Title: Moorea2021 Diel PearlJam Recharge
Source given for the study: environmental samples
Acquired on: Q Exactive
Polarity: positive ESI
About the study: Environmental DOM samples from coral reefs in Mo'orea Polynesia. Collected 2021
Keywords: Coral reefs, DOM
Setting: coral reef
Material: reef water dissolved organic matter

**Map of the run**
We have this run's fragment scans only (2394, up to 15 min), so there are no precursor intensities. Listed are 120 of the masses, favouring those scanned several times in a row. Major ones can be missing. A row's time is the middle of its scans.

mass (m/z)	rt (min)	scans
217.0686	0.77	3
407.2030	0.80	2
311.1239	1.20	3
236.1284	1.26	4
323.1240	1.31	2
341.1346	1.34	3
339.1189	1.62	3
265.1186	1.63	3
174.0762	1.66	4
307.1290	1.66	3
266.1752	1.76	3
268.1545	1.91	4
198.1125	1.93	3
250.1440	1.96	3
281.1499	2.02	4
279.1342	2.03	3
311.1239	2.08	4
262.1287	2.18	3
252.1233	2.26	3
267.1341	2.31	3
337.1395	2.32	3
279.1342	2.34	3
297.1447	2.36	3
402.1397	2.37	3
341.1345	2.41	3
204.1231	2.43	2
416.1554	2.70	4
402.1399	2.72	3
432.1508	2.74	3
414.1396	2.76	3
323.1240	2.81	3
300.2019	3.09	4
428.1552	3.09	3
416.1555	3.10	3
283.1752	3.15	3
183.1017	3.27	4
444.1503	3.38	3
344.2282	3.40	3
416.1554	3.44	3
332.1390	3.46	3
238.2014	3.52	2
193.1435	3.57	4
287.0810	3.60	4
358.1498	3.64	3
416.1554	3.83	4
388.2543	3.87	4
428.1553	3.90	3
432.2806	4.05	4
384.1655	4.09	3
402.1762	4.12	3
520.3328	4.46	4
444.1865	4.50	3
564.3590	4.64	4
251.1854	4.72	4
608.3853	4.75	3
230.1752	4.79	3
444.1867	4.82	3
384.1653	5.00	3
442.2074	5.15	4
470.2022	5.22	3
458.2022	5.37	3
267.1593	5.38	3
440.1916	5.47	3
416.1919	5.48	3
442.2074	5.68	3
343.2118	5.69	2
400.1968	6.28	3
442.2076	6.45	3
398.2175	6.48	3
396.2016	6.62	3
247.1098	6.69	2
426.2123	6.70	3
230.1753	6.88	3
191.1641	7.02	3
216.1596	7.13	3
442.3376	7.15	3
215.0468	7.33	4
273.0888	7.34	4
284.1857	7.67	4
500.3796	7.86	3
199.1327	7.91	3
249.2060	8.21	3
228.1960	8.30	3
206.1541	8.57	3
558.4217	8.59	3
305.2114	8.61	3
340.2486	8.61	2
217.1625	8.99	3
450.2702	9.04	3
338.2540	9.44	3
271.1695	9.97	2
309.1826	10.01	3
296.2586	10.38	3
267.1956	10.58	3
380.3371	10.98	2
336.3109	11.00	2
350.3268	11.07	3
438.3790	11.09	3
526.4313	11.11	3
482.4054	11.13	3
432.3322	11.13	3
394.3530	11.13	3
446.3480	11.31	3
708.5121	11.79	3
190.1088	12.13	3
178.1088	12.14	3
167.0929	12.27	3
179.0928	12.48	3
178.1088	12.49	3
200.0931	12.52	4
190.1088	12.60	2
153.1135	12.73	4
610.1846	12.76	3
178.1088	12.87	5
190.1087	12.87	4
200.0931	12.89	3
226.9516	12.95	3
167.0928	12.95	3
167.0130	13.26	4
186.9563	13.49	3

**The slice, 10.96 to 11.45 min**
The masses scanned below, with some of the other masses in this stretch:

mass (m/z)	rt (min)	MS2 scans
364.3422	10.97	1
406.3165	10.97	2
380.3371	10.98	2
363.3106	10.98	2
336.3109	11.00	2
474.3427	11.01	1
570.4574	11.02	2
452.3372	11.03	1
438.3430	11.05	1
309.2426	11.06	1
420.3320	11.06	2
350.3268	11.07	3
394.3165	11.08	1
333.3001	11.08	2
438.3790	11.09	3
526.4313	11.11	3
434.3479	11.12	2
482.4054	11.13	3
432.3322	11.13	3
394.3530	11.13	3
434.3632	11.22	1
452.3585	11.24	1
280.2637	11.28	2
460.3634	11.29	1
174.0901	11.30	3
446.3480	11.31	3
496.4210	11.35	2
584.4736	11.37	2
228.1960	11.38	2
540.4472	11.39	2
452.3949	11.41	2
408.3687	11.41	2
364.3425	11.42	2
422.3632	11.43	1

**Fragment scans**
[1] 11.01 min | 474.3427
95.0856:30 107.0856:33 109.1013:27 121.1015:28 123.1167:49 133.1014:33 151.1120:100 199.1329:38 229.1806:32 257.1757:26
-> Ion C25H48NO7+, likely [M+NH4]+ of C25H44O7; structure open.
Peak formulas, by exact mass: m/z 257.1757 C14H25O4+; m/z 229.1806 C13H25O3+; m/z 199.1329 C11H19O3+; m/z 151.1120 C10H15O+; m/z 133.1014 C10H13+; m/z 123.1167 C9H15+; m/z 121.1015 C9H13+; m/z 109.1013 C8H13+; m/z 107.0856 C8H11+; m/z 95.0856 C7H11+

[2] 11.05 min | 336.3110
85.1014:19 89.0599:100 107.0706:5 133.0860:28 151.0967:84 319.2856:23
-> [M+NH4]+ of C18H38O4; probably Triethylene Glycol Monododecyl Ether, CCCCCCCCCCCCOCCOCCOCCO or a near isomer. Likely class: Organooxygen compounds.
Peak formulas, by exact mass: m/z 319.2856 C18H39O4+; m/z 151.0967 C6H15O4+; m/z 107.0706 C4H11O3+; m/z 85.1014 C6H13+

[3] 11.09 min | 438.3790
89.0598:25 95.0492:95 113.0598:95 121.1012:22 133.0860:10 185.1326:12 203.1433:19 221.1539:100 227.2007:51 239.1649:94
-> [M+NH4]+ of C23H48O6; a weak lead is 2-[2-[2-[2-(2-tridecoxyethoxy)ethoxy]ethoxy]ethoxy]ethanol, CCCCCCCCCCCCCOCCOCCOCCOCCOCCO or something close to it. Likely class: Organooxygen compounds.
Peak formulas, by exact mass: m/z 239.1649 C14H23O3+; m/z 227.2007 C14H27O2+; m/z 221.1539 C14H21O2+; m/z 203.1433 C14H19O+; m/z 185.1326 C14H17+; m/z 121.1012 C9H13+; m/z 113.0598 C6H9O2+; m/z 95.0492 C6H7O+
Chance of each structure for C23H48O6 [M+NH4]+: 2-[2-[2-[2-(2-tridecoxyethoxy)ethoxy]ethoxy]ethoxy]ethanol, CCCCCCCCCCCCCOCCOCCOCCOCCOCCO: 14%; something else: 86%

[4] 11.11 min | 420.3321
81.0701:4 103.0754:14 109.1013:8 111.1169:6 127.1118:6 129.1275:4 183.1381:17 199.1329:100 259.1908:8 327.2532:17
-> [M+NH4]+ of C22H42O6; a weak lead is Bis(2-butoxyethyl) decanedioate, CCCCOCCOC(=O)CCCCCCCCC(=O)OCCOCCCC or something close to it.
Peak formulas, by exact mass: m/z 327.2532 C19H35O4+; m/z 259.1908 C14H27O4+; m/z 199.1329 C11H19O3+; m/z 183.1381 C11H19O2+; m/z 129.1275 C8H17O+; m/z 127.1118 C8H15O+; m/z 111.1169 C8H15+; m/z 109.1013 C8H13+; m/z 103.0754 C5H11O2+; m/z 81.0701 C6H9+

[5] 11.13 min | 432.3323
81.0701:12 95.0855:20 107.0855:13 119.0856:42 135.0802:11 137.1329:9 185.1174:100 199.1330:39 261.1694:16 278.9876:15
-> Best ion formula, uncertain: C23H46NO6+.
Peak formulas, by exact mass: m/z 261.1694 C13H25O5+; m/z 199.1330 C11H19O3+; m/z 185.1174 C10H17O3+; m/z 137.1329 C10H17+; m/z 135.0802 C9H11O+; m/z 119.0856 C9H11+; m/z 107.0855 C8H11+; m/z 95.0855 C7H11+; m/z 81.0701 C6H9+

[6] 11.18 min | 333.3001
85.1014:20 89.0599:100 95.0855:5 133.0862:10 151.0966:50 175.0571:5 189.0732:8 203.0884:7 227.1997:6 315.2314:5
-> [M+H]+ of C19H40O4; a weak lead is 2-[2-(2-tridecoxyethoxy)ethoxy]ethanol, CCCCCCCCCCCCCOCCOCCOCCO or something close to it. Likely class: Organooxygen compounds.
Peak formulas, by exact mass: m/z 151.0966 C6H15O4+; m/z 95.0855 C7H11+; m/z 85.1014 C6H13+
Chance of each structure for C19H40O4 [M+H]+: 2-[2-(2-tridecoxyethoxy)ethoxy]ethanol, CCCCCCCCCCCCCOCCOCCOCCO: 18%; something else: 82%

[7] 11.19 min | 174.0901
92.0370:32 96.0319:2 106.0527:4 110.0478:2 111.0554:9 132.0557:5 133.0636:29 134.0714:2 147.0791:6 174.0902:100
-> Precursor loses HCN to 147.0791. Small ions: 134.0714 C7H8N3+, 132.0557 C7H6N3+.

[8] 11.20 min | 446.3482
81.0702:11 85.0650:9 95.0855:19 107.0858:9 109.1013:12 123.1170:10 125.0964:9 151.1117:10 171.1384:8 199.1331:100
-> Ion C24H48NO6+, likely [M+NH4]+ of C24H44O6; structure open.
Peak formulas, by exact mass: m/z 199.1331 C11H19O3+; m/z 171.1384 C10H19O2+; m/z 151.1117 C10H15O+; m/z 125.0964 C8H13O+; m/z 123.1170 C9H15+; m/z 109.1013 C8H13+; m/z 107.0858 C8H11+; m/z 95.0855 C7H11+; m/z 85.0650 C5H9O+; m/z 81.0702 C6H9+

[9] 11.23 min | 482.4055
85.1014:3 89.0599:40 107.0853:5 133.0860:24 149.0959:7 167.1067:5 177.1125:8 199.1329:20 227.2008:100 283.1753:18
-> Ion C25H56NO7+, likely [M+NH4]+ of C25H52O7; structure open. Likely class: Organooxygen compounds. A better scan would help confirm this.
Peak formulas, by exact mass: m/z 283.1753 C12H27O7+; m/z 227.2008 C14H27O2+; m/z 199.1329 C11H19O3+; m/z 167.1067 C10H15O2+; m/z 149.0959 C10H13O+; m/z 107.0853 C8H11+
Chance of each structure for C25H52O7 [M+NH4]+: CCCCCCCCCCCCCOCCOCCOCCOCCOCCOCCO: 22%; CCCCCCCCCCCC(C)OCCOCCOCCOCCOCCOCCO (in silico): 6%; something else: 72%

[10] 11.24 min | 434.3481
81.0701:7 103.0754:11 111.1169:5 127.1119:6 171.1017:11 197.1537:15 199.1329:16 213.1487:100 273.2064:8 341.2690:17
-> Best ion formula, uncertain: C23H48NO6+. A better scan would help confirm this.
Peak formulas, by exact mass: m/z 341.2690 C20H37O4+; m/z 273.2064 C15H29O4+; m/z 213.1487 C12H21O3+; m/z 199.1329 C11H19O3+; m/z 197.1537 C12H21O2+; m/z 171.1017 C9H15O3+; m/z 127.1119 C8H15O+; m/z 111.1169 C8H15+; m/z 103.0754 C5H11O2+; m/z 81.0701 C6H9+

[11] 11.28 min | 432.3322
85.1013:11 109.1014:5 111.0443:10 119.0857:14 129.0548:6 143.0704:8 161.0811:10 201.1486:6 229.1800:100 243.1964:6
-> Best ion formula, uncertain: C23H46NO6+.
Peak formulas, by exact mass: m/z 243.1964 C14H27O3+; m/z 229.1800 C13H25O3+; m/z 201.1486 C11H21O3+; m/z 161.0811 C7H13O4+; m/z 143.0704 C7H11O3+; m/z 129.0548 C6H9O3+; m/z 119.0857 C9H11+; m/z 111.0443 C6H7O2+; m/z 109.1014 C8H13+; m/z 85.1013 C6H13+

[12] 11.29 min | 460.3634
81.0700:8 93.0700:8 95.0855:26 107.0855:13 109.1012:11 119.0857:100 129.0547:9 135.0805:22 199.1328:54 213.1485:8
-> Ion C25H50NO6+, likely [M+NH4]+ of C25H46O6; structure open. A better scan would help confirm this.
Peak formulas, by exact mass: m/z 213.1485 C12H21O3+; m/z 199.1328 C11H19O3+; m/z 135.0805 C9H11O+; m/z 129.0547 C6H9O3+; m/z 119.0857 C9H11+; m/z 109.1012 C8H13+; m/z 107.0855 C8H11+; m/z 95.0855 C7H11+; m/z 93.0700 C7H9+; m/z 81.0700 C6H9+

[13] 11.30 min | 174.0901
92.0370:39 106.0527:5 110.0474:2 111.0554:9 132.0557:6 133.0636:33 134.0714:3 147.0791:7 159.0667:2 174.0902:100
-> Precursor loses HCN to 147.0791. Small ions: 134.0714 C7H8N3+, 132.0557 C7H6N3+.

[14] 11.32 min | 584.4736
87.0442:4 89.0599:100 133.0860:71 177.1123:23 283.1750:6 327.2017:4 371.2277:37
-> [M+NH4]+ of C30H62O9; a weak lead is CCCCCCCCCCCCCCOCCOCCOCCOCCOCCOCCOCCOCCO or something close to it. Likely class: Organooxygen compounds.
Peak formulas, by exact mass: m/z 371.2277 C16H35O9+; m/z 327.2017 C14H31O8+; m/z 283.1750 C12H27O7+; m/z 177.1123 C8H17O4+; m/z 133.0860 C6H13O3+; m/z 89.0599 C4H9O2+; m/z 87.0442 C4H7O2+

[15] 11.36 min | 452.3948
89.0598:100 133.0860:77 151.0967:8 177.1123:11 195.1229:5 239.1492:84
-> [M+NH4]+ of C24H50O6; probably CCCCCCCCCCCCCCOCCOCCOCCOCCOCCO or a near isomer. Likely class: Organooxygen compounds.
Peak formulas, by exact mass: m/z 239.1492 C10H23O6+; m/z 195.1229 C8H19O5+; m/z 151.0967 C6H15O4+

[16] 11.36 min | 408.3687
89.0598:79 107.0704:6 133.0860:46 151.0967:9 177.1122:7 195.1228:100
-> [M+NH4]+ of C22H46O5; a weak lead is 2-[2-[2-(2-tetradecoxyethoxy)ethoxy]ethoxy]ethanol, CCCCCCCCCCCCCCOCCOCCOCCOCCO or something close to it. Likely class: Organooxygen compounds.
Peak formulas, by exact mass: m/z 195.1228 C8H19O5+; m/z 151.0967 C6H15O4+; m/z 107.0704 C4H11O3+

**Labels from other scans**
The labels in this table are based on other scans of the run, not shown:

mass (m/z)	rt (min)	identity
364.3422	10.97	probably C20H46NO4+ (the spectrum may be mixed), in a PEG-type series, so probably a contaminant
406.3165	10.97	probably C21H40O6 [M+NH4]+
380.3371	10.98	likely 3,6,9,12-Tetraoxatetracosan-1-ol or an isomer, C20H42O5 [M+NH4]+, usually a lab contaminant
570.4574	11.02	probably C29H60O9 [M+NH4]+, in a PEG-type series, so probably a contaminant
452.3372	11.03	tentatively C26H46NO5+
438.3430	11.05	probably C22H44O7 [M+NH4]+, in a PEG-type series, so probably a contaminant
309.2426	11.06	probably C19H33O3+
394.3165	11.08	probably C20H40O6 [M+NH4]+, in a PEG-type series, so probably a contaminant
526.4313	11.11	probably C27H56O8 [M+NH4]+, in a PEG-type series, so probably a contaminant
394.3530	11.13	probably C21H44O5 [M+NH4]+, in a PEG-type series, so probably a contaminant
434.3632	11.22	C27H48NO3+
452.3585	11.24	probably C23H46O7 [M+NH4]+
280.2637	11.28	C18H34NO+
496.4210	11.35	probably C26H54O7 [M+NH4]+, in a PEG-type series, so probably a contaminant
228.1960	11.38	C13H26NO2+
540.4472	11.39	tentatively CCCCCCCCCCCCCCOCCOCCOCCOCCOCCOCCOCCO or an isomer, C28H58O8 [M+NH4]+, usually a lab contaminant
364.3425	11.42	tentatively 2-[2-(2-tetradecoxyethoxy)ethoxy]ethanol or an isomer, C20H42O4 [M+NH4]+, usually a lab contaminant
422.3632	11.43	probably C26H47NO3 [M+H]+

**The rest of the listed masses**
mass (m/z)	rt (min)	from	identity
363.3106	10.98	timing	probably [M+H]+ of the molecule that gives 380.3371 (likely 3,6,9,12-Tetraoxatetracosan-1-ol or an isomer), usually a lab contaminant
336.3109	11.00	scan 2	likely Triethylene Glycol Monododecyl Ether or an isomer, C18H38O4 [M+NH4]+, usually a lab contaminant
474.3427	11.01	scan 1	probably C25H44O7 [M+NH4]+
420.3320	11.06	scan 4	tentatively Bis(2-butoxyethyl) decanedioate or an isomer, C22H42O6 [M+NH4]+, usually a lab contaminant
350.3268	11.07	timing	probably [M+NH4]+ of the molecule that gives 333.3001 (tentatively 2-[2-(2-tridecoxyethoxy)ethoxy]ethanol or an isomer), usually a lab contaminant
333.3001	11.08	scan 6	tentatively 2-[2-(2-tridecoxyethoxy)ethoxy]ethanol or an isomer, C19H40O4 [M+H]+, usually a lab contaminant
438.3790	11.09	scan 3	tentatively 2-[2-[2-[2-(2-tridecoxyethoxy)ethoxy]ethoxy]ethoxy]ethanol or an isomer, C23H48O6 [M+NH4]+, usually a lab contaminant
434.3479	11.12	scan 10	tentatively C23H48NO6+
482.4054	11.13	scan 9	probably C25H52O7 [M+NH4]+, in a PEG-type series, so probably a contaminant
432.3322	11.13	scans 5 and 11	tentatively C23H46NO6+
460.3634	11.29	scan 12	probably C25H46O6 [M+NH4]+
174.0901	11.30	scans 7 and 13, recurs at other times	unassigned (perhaps background, or a peak's tail)
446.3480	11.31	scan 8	probably C24H44O6 [M+NH4]+
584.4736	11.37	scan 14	tentatively CCCCCCCCCCCCCCOCCOCCOCCOCCOCCOCCOCCOCCO or an isomer, C30H62O9 [M+NH4]+, usually a lab contaminant
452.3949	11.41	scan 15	likely CCCCCCCCCCCCCCOCCOCCOCCOCCOCCO or an isomer, C24H50O6 [M+NH4]+, usually a lab contaminant
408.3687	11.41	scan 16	tentatively 2-[2-[2-(2-tetradecoxyethoxy)ethoxy]ethoxy]ethanol or an isomer, C22H46O5 [M+NH4]+, usually a lab contaminant

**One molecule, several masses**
- At 10.98 min, 2 masses probably come from one molecule, likely 3,6,9,12-Tetraoxatetracosan-1-ol or an isomer (C20H42O5), usually a lab contaminant: 380.3371 [M+NH4]+ and 363.3106 [M+H]+.
- At 11.08 min, 2 masses probably come from one molecule, tentatively 2-[2-(2-tridecoxyethoxy)ethoxy]ethanol or an isomer (C19H40O4), usually a lab contaminant: 333.3001 [M+H]+ and 350.3268 [M+NH4]+.